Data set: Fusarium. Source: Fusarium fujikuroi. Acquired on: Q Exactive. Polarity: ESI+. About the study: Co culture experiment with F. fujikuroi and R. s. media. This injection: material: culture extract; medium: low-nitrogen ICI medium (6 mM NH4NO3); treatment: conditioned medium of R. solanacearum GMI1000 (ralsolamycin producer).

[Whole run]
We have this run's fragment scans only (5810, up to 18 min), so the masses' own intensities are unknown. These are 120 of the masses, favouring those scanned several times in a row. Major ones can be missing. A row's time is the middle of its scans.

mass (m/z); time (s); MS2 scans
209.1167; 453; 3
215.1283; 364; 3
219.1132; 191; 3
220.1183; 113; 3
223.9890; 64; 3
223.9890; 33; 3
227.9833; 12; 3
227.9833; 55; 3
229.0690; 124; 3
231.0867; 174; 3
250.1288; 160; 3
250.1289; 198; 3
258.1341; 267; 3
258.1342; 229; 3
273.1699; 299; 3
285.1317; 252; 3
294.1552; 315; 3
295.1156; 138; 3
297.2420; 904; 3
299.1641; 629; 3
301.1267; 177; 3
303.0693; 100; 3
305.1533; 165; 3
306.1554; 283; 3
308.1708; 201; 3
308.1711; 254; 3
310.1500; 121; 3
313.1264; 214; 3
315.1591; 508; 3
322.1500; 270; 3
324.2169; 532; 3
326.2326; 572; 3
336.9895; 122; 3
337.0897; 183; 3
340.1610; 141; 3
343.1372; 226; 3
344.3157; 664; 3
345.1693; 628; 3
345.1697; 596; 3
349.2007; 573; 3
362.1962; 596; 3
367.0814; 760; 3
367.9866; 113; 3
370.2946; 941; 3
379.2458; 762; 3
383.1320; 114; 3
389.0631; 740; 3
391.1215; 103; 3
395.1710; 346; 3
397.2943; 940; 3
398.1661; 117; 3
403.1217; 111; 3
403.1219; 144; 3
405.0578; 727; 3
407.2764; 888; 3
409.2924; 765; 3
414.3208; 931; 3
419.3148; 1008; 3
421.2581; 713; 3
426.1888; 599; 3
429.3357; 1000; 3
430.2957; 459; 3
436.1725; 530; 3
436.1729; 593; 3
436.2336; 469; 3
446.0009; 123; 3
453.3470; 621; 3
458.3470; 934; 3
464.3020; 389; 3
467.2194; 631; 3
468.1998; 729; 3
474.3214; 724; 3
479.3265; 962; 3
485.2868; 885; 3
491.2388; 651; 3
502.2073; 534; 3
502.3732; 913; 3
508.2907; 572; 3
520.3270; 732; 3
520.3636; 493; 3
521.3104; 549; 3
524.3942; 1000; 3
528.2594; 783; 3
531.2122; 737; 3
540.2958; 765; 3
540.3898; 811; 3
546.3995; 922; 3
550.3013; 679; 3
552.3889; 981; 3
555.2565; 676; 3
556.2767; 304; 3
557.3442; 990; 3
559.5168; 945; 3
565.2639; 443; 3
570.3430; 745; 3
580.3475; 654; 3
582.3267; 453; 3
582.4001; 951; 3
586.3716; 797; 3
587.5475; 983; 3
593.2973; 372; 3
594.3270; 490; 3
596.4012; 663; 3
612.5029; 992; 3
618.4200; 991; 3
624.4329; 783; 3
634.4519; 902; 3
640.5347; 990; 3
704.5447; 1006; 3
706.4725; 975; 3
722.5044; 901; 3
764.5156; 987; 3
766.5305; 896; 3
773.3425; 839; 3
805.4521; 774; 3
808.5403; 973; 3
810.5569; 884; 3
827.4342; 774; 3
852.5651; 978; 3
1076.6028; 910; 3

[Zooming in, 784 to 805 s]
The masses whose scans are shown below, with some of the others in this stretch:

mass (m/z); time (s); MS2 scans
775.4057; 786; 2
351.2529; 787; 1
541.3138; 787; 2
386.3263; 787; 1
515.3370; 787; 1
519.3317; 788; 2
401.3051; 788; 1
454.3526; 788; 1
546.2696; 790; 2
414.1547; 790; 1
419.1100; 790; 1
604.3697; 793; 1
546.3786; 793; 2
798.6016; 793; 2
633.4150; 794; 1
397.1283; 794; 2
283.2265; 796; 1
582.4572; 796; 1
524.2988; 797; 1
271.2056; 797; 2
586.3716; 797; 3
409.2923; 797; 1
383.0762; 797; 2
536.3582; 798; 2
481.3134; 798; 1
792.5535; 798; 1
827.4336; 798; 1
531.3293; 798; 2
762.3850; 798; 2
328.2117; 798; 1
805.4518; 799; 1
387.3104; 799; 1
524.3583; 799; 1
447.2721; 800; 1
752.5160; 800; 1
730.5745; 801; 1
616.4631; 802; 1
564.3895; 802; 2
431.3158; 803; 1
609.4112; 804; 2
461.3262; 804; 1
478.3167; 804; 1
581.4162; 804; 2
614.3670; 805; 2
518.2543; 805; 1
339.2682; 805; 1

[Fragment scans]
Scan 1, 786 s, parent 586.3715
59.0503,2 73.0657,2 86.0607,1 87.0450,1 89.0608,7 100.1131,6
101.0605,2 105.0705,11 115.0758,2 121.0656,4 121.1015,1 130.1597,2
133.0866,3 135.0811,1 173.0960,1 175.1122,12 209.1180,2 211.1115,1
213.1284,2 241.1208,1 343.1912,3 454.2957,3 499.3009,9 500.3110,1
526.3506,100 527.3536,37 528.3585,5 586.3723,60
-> Tentative composition C32H53NNaO7+. (p = 0.61).
Peak formulas, by exact mass:
100.1131 = C6H14N+
105.0705 = C8H9+
175.1122 = C12H15O+
526.3506 = C30H49NNaO5+ (loss of C2H4O2)
586.3723 = precursor

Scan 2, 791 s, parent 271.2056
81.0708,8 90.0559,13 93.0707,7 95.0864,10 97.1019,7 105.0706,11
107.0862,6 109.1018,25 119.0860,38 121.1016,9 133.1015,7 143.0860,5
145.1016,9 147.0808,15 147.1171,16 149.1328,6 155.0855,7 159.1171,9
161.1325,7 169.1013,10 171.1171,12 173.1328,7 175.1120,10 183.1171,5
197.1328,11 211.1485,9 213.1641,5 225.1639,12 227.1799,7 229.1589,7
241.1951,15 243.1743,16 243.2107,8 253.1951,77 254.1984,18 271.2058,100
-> The ion is C19H27O+. (p = 1.00).
Peak formulas, by exact mass:
81.0708 = C6H9+ (loss of C13H18O)
93.0707 = C7H9+ (loss of C12H18O)
95.0864 = C7H11+ (loss of C12H16O)
97.1019 = C7H13+ (loss of C12H14O)
105.0706 = C8H9+ (loss of C11H18O)
107.0862 = C8H11+ (loss of C11H16O)
109.1018 = C8H13+ (loss of C11H14O)
119.0860 = C9H11+ (loss of C10H16O)
121.1016 = C9H13+ (loss of C10H14O)
133.1015 = C10H13+ (loss of C9H14O)
143.0860 = C11H11+ (loss of C8H16O)
145.1016 = C11H13+ (loss of C8H14O)
147.0808 = C10H11O+ (loss of C9H16)
147.1171 = C11H15+ (loss of C8H12O)
149.1328 = C11H17+ (loss of C8H10O)
155.0855 = C12H11+ (loss of C7H16O)
159.1171 = C12H15+ (loss of C7H12O)
161.1325 = C12H17+ (loss of C7H10O)
169.1013 = C13H13+ (loss of C6H14O)
171.1171 = C13H15+ (loss of C6H12O)
173.1328 = C13H17+ (loss of C6H10O)
175.1120 = C12H15O+ (loss of C7H12)
183.1171 = C14H15+ (loss of C5H12O)
197.1328 = C15H17+ (loss of C4H10O)
211.1485 = C16H19+ (loss of C3H8O)
213.1641 = C16H21+ (loss of C3H6O)
225.1639 = C17H21+ (loss of C2H6O)
227.1799 = C17H23+ (loss of C2H4O)
229.1589 = C16H21O+ (loss of C3H6)
241.1951 = C18H25+ (loss of CH2O)
243.1743 = C17H23O+ (loss of C2H4)
243.2107 = C18H27+ (loss of CO)
253.1951 = C19H25+ (loss of H2O)
271.2058 = precursor

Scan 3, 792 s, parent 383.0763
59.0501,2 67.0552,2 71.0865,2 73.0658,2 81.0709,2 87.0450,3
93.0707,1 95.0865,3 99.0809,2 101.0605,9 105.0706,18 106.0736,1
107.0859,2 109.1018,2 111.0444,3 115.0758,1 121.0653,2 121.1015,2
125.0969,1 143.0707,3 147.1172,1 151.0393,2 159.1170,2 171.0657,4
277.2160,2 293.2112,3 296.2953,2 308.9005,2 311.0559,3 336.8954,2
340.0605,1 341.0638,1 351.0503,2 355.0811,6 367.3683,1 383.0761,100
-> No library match. Formula candidates: C20H15O8+, score 0.78. Assuming C20H15O8+: assigned ions: 355.0811 C19H15O7+, 351.0503 C19H11O7+, 311.0559 C17H11O6+, 151.0393 C8H7O3+, 111.0444 C6H7O2+, 105.0706 C8H9+, 87.0450 C4H7O2+, 67.0552 C5H7+. Losses from the precursor: CH4O to 351.0503.

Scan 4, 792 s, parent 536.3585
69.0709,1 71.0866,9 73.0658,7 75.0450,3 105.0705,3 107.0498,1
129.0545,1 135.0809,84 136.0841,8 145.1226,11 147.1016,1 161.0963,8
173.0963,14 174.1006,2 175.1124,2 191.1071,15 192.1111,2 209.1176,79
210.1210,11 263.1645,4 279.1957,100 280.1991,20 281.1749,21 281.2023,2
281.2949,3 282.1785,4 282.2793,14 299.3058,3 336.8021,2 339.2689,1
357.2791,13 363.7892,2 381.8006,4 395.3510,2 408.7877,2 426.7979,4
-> Likely formula C30H46O7 ([M+NH4]+, ion C30H50NO7+). (p = 0.99).
Peak formulas, by exact mass:
71.0866 = C5H11+
73.0658 = C4H9O+
145.1226 = C8H17O2+
161.0963 = C11H13O+
173.0963 = C12H13O+
191.1071 = C12H15O2+
209.1176 = C12H17O3+
279.1957 = C17H27O3+
281.1749 = C16H25O4+
282.2793 = C18H36NO+
357.2791 = C24H37O2+ (loss of C6H13NO5)

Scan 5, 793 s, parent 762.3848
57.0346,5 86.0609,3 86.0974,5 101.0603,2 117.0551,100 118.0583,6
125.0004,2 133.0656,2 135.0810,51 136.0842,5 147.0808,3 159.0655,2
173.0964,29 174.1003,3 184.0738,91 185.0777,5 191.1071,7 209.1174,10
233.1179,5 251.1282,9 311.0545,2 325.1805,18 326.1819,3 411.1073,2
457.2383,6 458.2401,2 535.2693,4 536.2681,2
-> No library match. Formula: undetermined. Fragments with one fitting formula: 117.0551 C5H9O3+.

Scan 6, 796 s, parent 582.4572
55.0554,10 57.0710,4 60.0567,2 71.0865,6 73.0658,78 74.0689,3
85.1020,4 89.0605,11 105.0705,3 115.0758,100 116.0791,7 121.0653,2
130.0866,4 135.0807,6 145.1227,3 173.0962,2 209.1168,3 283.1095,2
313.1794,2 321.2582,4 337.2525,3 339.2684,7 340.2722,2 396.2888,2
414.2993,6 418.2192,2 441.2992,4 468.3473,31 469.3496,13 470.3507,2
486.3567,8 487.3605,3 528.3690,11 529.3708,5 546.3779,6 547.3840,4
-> Likely formula C30H60O9 ([M+NH4]+, ion C30H64NO9+). (p = 0.99).
Peak formulas, by exact mass:
55.0554 = C4H7+
57.0710 = C4H9+
71.0865 = C5H11+
73.0658 = C4H9O+
85.1020 = C6H13+
89.0605 = C4H9O2+
115.0758 = C6H11O2+
468.3473 = C27H48O6+•

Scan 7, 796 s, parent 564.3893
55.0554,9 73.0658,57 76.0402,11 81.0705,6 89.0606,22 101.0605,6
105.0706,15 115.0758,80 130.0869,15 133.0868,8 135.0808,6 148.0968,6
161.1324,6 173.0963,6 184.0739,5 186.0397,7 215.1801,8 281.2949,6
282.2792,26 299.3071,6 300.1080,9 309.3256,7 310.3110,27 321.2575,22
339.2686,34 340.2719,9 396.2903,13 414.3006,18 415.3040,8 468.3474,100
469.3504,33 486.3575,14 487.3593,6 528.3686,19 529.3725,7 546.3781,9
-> Likely formula C32H53NO7 ([M+H]+, ion C32H54NO7+). (p = 0.95).
Peak formulas, by exact mass:
73.0658 = C4H9O+
76.0402 = C2H6NO2+
81.0705 = C6H9+
101.0605 = C5H9O2+
105.0706 = C8H9+
115.0758 = C6H11O2+
130.0869 = C6H12NO2+
148.0968 = C6H14NO3+
161.1324 = C12H17+
173.0963 = C12H13O+
186.0397 = C7H8NO5+
215.1801 = C16H23+
282.2792 = C18H36NO+
300.1080 = C13H18NO7+
310.3110 = C20H40NO+
339.2686 = C24H35O+
396.2903 = C23H40O5+•
414.3006 = C26H40NO3+ (loss of C6H14O4)
468.3474 = C30H46NO3+
486.3575 = C30H48NO4+ (loss of C2H6O3)
528.3686 = C32H50NO5+ (loss of 2 H2O)
546.3781 = C32H52NO6+ (loss of H2O)

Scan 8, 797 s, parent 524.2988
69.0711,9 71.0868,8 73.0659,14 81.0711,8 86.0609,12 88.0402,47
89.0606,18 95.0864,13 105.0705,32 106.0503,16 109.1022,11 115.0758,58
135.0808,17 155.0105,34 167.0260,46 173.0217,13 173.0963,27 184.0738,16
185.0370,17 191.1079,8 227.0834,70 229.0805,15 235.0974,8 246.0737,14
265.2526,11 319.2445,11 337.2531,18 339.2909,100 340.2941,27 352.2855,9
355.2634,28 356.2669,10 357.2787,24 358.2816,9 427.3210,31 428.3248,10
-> A weak lead: LPS 18:1, C24H46NO9P, [M+H]+. (p = 0.58).
Peak formulas, by exact mass:
69.0711 = C5H9+
73.0659 = C4H9O+
81.0711 = C6H9+
86.0609 = C4H8NO+
88.0402 = C3H6NO2+
89.0606 = C4H9O2+
95.0864 = C7H11+
105.0705 = C8H9+
106.0503 = C3H8NO3+
109.1022 = C8H13+
115.0758 = C6H11O2+
155.0105 = C3H8O5P+
173.0217 = C3H10O6P+
173.0963 = C12H13O+
184.0738 = C5H15NO4P+
185.0370 = C8H10O3P+
191.1079 = C12H15O2+
227.0834 = C11H16O3P+
235.0974 = C13H15O4+
246.0737 = C6H17NO7P+
265.2526 = C18H33O+
337.2531 = C17H38O4P+ (loss of C7H9NO5)
339.2909 = C21H39O3+ (loss of C3H8NO6P)
352.2855 = C21H38NO3+ (loss of C3H9O6P)
355.2634 = C17H40O5P+ (loss of C7H7NO4)

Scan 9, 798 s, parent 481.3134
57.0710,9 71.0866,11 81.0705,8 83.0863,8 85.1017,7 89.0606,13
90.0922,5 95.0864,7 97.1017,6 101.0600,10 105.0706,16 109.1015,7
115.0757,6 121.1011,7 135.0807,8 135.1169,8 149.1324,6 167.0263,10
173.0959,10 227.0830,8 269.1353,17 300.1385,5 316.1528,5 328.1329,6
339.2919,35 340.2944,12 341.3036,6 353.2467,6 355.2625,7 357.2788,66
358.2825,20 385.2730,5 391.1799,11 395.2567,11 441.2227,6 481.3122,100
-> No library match. Formula: undetermined. Fragments with one fitting formula: 149.1324 C11H17+, 135.1169 C10H15+, 121.1011 C9H13+, 109.1015 C8H13+, 105.0706 C8H9+, 101.0600 C5H9O2+, 97.1017 C7H13+, 95.0864 C7H11+, 90.0922 C4H12NO+, 89.0606 C4H9O2+, 85.1017 C6H13+, 83.0863 C6H11+, 81.0705 C6H9+, 71.0866 C5H11+. Possible markers: 89.0606 (polyethylene glycol unit).

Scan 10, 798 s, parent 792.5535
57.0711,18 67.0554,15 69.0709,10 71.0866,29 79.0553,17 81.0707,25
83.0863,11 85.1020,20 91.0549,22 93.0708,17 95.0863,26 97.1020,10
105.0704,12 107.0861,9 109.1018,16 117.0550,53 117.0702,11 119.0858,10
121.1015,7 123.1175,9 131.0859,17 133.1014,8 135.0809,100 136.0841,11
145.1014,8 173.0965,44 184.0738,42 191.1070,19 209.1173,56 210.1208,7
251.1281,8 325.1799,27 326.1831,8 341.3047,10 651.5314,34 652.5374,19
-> The ion is C45H79NO8P+. (p = 0.93).
Peak formulas, by exact mass:
67.0554 = C5H7+
69.0709 = C5H9+
71.0866 = C5H11+
79.0553 = C6H7+
81.0707 = C6H9+
83.0863 = C6H11+
85.1020 = C6H13+
91.0549 = C7H7+
93.0708 = C7H9+
95.0863 = C7H11+
97.1020 = C7H13+
105.0704 = C8H9+
107.0861 = C8H11+
109.1018 = C8H13+
117.0550 = C5H9O3+
117.0702 = C9H9+
119.0858 = C9H11+
121.1015 = C9H13+
123.1175 = C9H15+
131.0859 = C10H11+
133.1014 = C10H13+
145.1014 = C11H13+
173.0965 = C12H13O+
184.0738 = C5H15NO4P+
191.1070 = C12H15O2+
209.1173 = C12H17O3+
251.1281 = C14H19O4+
341.3047 = C21H41O3+

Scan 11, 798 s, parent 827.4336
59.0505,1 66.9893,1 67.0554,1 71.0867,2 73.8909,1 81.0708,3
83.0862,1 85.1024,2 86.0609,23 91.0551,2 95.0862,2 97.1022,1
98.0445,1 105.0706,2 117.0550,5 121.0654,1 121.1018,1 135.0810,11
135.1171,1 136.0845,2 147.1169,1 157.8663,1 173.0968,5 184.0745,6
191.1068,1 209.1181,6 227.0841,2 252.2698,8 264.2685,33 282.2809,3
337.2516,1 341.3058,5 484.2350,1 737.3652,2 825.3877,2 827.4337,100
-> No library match. Formula: undetermined. Fragments with one fitting formula: 117.0550 C5H9O3+, 105.0706 C8H9+, 95.0862 C7H11+, 86.0609 C4H8NO+, 81.0708 C6H9+.

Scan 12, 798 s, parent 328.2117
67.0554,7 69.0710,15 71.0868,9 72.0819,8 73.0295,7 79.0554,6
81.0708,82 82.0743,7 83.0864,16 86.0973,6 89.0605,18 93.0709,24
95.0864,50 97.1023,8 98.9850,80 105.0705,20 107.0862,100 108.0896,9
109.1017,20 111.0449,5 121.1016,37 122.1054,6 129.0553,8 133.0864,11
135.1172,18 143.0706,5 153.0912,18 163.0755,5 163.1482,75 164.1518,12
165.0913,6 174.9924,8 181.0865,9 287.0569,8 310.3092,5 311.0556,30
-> The ion is C17H30NO5+. (p = 0.99).
Peak formulas, by exact mass:
67.0554 = C5H7+
69.0710 = C5H9+
73.0295 = C3H5O2+
79.0554 = C6H7+
81.0708 = C6H9+
83.0864 = C6H11+
93.0709 = C7H9+
95.0864 = C7H11+
97.1023 = C7H13+
105.0705 = C8H9+
107.0862 = C8H11+
109.1017 = C8H13+
111.0449 = C6H7O2+
121.1016 = C9H13+
129.0553 = C6H9O3+ (loss of C11H21NO2)
135.1172 = C10H15+ (loss of C7H15NO5)
143.0706 = C7H11O3+ (loss of C10H19NO2)
153.0912 = C9H13O2+ (loss of C8H17NO3)
163.0755 = C10H11O2+
163.1482 = C12H19+ (loss of C5H11NO5)
165.0913 = C10H13O2+ (loss of C7H17NO3)
181.0865 = C10H13O3+ (loss of C7H17NO2)

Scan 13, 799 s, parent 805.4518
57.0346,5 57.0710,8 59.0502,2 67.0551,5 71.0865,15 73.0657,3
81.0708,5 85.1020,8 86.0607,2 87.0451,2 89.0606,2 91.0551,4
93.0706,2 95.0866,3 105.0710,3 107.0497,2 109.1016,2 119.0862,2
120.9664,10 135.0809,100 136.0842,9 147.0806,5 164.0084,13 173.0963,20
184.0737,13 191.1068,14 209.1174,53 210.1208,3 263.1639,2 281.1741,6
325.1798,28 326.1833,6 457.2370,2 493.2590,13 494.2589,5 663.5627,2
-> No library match. Formula: undetermined. Fragments with one fitting formula: 85.1020 C6H13+, 81.0708 C6H9+, 71.0865 C5H11+, 57.0346 C3H5O+.

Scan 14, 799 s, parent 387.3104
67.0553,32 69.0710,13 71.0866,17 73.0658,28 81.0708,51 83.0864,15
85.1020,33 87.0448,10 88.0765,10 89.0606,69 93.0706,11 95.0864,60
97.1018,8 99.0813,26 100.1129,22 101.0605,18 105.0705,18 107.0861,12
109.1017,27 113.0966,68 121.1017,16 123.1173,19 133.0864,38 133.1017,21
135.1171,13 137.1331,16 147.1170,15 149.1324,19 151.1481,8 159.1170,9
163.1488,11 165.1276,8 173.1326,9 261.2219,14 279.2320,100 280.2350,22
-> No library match. Formula: undetermined. Fragments with one fitting formula: 173.1326 C13H17+, 163.1488 C12H19+, 159.1170 C12H15+, 151.1481 C11H19+, 149.1324 C11H17+, 147.1170 C11H15+, 137.1331 C10H17+, 135.1171 C10H15+, 133.1017 C10H13+, 133.0864 C6H13O3+, 123.1173 C9H15+, 121.1017 C9H13+, 113.0966 C7H13O+, 109.1017 C8H13+, 107.0861 C8H11+, 105.0705 C8H9+, 101.0605 C5H9O2+, 100.1129 C6H14N+, 99.0813 C6H11O+, 97.1018 C7H13+, 95.0864 C7H11+, 93.0706 C7H9+, 89.0606 C4H9O2+, 88.0765 C4H10NO+, 87.0448 C4H7O2+, 85.1020 C6H13+, 83.0864 C6H11+, 81.0708 C6H9+, 73.0658 C4H9O+, 71.0866 C5H11+, 69.0710 C5H9+, 67.0553 C5H7+. Possible markers: 133.0864 (polyethylene glycol unit), 89.0606 (polyethylene glycol unit).

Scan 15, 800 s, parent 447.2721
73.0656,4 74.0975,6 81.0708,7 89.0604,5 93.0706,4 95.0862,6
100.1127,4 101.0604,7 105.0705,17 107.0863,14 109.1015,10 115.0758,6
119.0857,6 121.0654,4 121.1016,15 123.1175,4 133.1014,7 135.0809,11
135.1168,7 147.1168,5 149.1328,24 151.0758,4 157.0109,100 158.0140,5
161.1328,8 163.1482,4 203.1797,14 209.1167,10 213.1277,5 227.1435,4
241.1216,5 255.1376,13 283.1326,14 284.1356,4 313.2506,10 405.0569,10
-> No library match. Formula: undetermined. Fragments with one fitting formula: 161.1328 C12H17+, 149.1328 C11H17+, 135.1168 C10H15+, 133.1014 C10H13+, 121.1016 C9H13+, 119.0857 C9H11+, 115.0758 C6H11O2+, 109.1015 C8H13+, 107.0863 C8H11+, 105.0705 C8H9+, 101.0604 C5H9O2+, 95.0862 C7H11+, 89.0604 C4H9O2+, 81.0708 C6H9+, 74.0975 C4H12N+.

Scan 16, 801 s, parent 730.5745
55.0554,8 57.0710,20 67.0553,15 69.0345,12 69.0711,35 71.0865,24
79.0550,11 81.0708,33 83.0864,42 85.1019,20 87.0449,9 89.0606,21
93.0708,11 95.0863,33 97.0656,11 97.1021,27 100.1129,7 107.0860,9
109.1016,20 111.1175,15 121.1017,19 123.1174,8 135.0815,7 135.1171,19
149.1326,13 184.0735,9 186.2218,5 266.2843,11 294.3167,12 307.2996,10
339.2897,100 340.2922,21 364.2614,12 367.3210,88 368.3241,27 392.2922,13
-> The ion is C41H81NO7P+. (p = 1.00). Class: Glycerophospholipids.
Peak formulas, by exact mass:
55.0554 = C4H7+
57.0710 = C4H9+
67.0553 = C5H7+
69.0345 = C4H5O+
69.0711 = C5H9+
71.0865 = C5H11+
79.0550 = C6H7+
81.0708 = C6H9+
83.0864 = C6H11+
85.1019 = C6H13+
87.0449 = C4H7O2+
93.0708 = C7H9+
95.0863 = C7H11+
97.0656 = C6H9O+
97.1021 = C7H13+
100.1129 = C6H14N+
107.0860 = C8H11+
109.1016 = C8H13+
111.1175 = C8H15+
121.1017 = C9H13+
123.1174 = C9H15+
135.1171 = C10H15+
149.1326 = C11H17+
184.0735 = C5H15NO4P+
186.2218 = C12H28N+
266.2843 = C18H36N+
294.3167 = C20H40N+
307.2996 = C21H39O+
339.2897 = C21H39O3+
364.2614 = C18H39NO4P+
367.3210 = C23H43O3+
392.2922 = C20H43NO4P+

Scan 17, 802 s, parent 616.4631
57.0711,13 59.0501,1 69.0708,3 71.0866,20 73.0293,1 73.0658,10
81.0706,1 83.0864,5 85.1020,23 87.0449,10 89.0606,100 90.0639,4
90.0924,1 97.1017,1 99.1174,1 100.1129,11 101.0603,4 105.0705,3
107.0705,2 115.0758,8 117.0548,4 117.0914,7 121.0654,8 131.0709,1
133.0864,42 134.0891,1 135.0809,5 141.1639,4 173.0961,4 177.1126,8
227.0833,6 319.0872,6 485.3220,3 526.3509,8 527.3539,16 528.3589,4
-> The ion is C30H66NO11+. (p = 0.99). Class: Organooxygen compounds.
Peak formulas, by exact mass:
71.0866 = C5H11+
73.0658 = C4H9O+
83.0864 = C6H11+
85.1020 = C6H13+
87.0449 = C4H7O2+
89.0606 = C4H9O2+
115.0758 = C6H11O2+
117.0914 = C6H13O2+
133.0864 = C6H13O3+
173.0961 = C12H13O+
177.1126 = C8H17O4+

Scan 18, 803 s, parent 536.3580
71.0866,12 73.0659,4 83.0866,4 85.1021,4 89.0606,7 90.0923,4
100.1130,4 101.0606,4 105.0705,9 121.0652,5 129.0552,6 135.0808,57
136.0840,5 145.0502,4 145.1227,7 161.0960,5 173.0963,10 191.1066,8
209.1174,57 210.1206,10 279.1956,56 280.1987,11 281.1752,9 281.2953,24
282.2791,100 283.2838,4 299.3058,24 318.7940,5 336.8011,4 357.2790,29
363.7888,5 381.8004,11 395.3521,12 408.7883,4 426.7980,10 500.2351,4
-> The ion is C30H50NO7+. (p = 0.99).
Peak formulas, by exact mass:
71.0866 = C5H11+
73.0659 = C4H9O+
105.0705 = C8H9+
129.0552 = C6H9O3+
145.0502 = C6H9O4+
145.1227 = C8H17O2+
161.0960 = C11H13O+
173.0963 = C12H13O+
191.1066 = C12H15O2+
209.1174 = C12H17O3+
279.1956 = C17H27O3+
281.1752 = C16H25O4+
282.2791 = C18H36NO+
357.2790 = C24H37O2+ (loss of C6H13NO5)
395.3521 = C25H47O3+ (loss of C5H3NO4)

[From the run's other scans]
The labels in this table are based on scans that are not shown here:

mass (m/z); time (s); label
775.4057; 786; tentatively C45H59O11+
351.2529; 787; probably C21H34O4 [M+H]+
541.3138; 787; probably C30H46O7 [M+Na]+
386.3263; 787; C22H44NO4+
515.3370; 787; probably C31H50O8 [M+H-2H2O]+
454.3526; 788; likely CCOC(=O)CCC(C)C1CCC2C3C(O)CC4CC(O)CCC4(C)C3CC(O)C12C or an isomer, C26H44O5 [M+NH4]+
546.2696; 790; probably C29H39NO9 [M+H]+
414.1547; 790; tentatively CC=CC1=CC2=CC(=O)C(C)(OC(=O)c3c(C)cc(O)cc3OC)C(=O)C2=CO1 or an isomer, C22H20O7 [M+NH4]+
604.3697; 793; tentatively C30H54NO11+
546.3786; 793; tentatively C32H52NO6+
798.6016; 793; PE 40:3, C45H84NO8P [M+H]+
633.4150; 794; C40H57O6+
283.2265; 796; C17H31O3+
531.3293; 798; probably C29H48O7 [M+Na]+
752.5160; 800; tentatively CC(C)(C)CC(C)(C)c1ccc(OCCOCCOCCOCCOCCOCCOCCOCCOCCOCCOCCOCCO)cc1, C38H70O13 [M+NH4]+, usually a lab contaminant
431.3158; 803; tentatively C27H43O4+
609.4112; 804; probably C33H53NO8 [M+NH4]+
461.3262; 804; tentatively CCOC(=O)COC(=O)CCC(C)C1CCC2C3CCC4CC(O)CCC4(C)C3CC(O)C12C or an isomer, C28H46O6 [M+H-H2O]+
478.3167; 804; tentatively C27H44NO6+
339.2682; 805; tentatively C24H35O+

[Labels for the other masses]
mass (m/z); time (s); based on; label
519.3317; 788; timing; probably [M+H]+ of the molecule that gives 541.3138 (C30H46O7)
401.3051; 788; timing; probably [M+H-2H2O]+ of the molecule that gives 454.3526 (C26H44O5)
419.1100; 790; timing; probably [M+Na]+ of the molecule that gives 414.1547 (C22H20O7)
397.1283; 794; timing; probably [M+H]+ of the molecule that gives 414.1547 (C22H20O7)
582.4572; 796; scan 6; probably C30H60O9 [M+NH4]+
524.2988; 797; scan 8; tentatively LPS 18:1, C24H46NO9P [M+H]+
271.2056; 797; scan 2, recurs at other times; C19H27O+ (perhaps background, or a peak's tail)
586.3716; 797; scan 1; tentatively C32H53NNaO7+
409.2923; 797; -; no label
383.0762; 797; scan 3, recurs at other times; no label (perhaps background, or a peak's tail)
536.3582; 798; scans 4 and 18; probably C30H46O7 [M+NH4]+
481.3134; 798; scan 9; no label
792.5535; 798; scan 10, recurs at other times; C45H79NO8P+ (perhaps background, or a peak's tail)
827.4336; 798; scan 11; no label
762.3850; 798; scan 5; no label
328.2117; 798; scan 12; C17H30NO5+
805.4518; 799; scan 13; no label
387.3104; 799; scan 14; no label
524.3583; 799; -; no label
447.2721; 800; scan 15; no label
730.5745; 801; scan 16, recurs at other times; C41H81NO7P+ (perhaps background, or a peak's tail)
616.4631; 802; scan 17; C30H66NO11+
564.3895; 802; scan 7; probably C32H53NO7 [M+H]+
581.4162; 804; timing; probably [M+NH4]+ of the molecule that gives 564.3895 (C32H53NO7)
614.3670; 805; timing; probably [M+Na]+ of the molecule that gives 609.4112 (C33H53NO8)
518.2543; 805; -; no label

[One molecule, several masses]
- At 787 s, 2 masses probably come from one molecule, C30H46O7: 541.3138 [M+Na]+ and 519.3317 [M+H]+.
- At 788 s, 2 masses probably come from one molecule, likely CCOC(=O)CCC(C)C1CCC2C3C(O)CC4CC(O)CCC4(C)C3CC(O)C12C or an isomer (C26H44O5): 454.3526 [M+NH4]+ and 401.3051 [M+H-2H2O]+.
- At 790 s, 3 masses probably come from one molecule, tentatively CC=CC1=CC2=CC(=O)C(C)(OC(=O)c3c(C)cc(O)cc3OC)C(=O)C2=CO1 or an isomer (C22H20O7): 414.1547 [M+NH4]+, 397.1283 [M+H]+ and 419.1100 [M+Na]+.
- At 802 s, 2 masses probably come from one molecule, C32H53NO7: 564.3895 [M+H]+ and 581.4162 [M+NH4]+.
- At 804 s, 2 masses probably come from one molecule, C33H53NO8: 609.4112 [M+NH4]+ and 614.3670 [M+Na]+.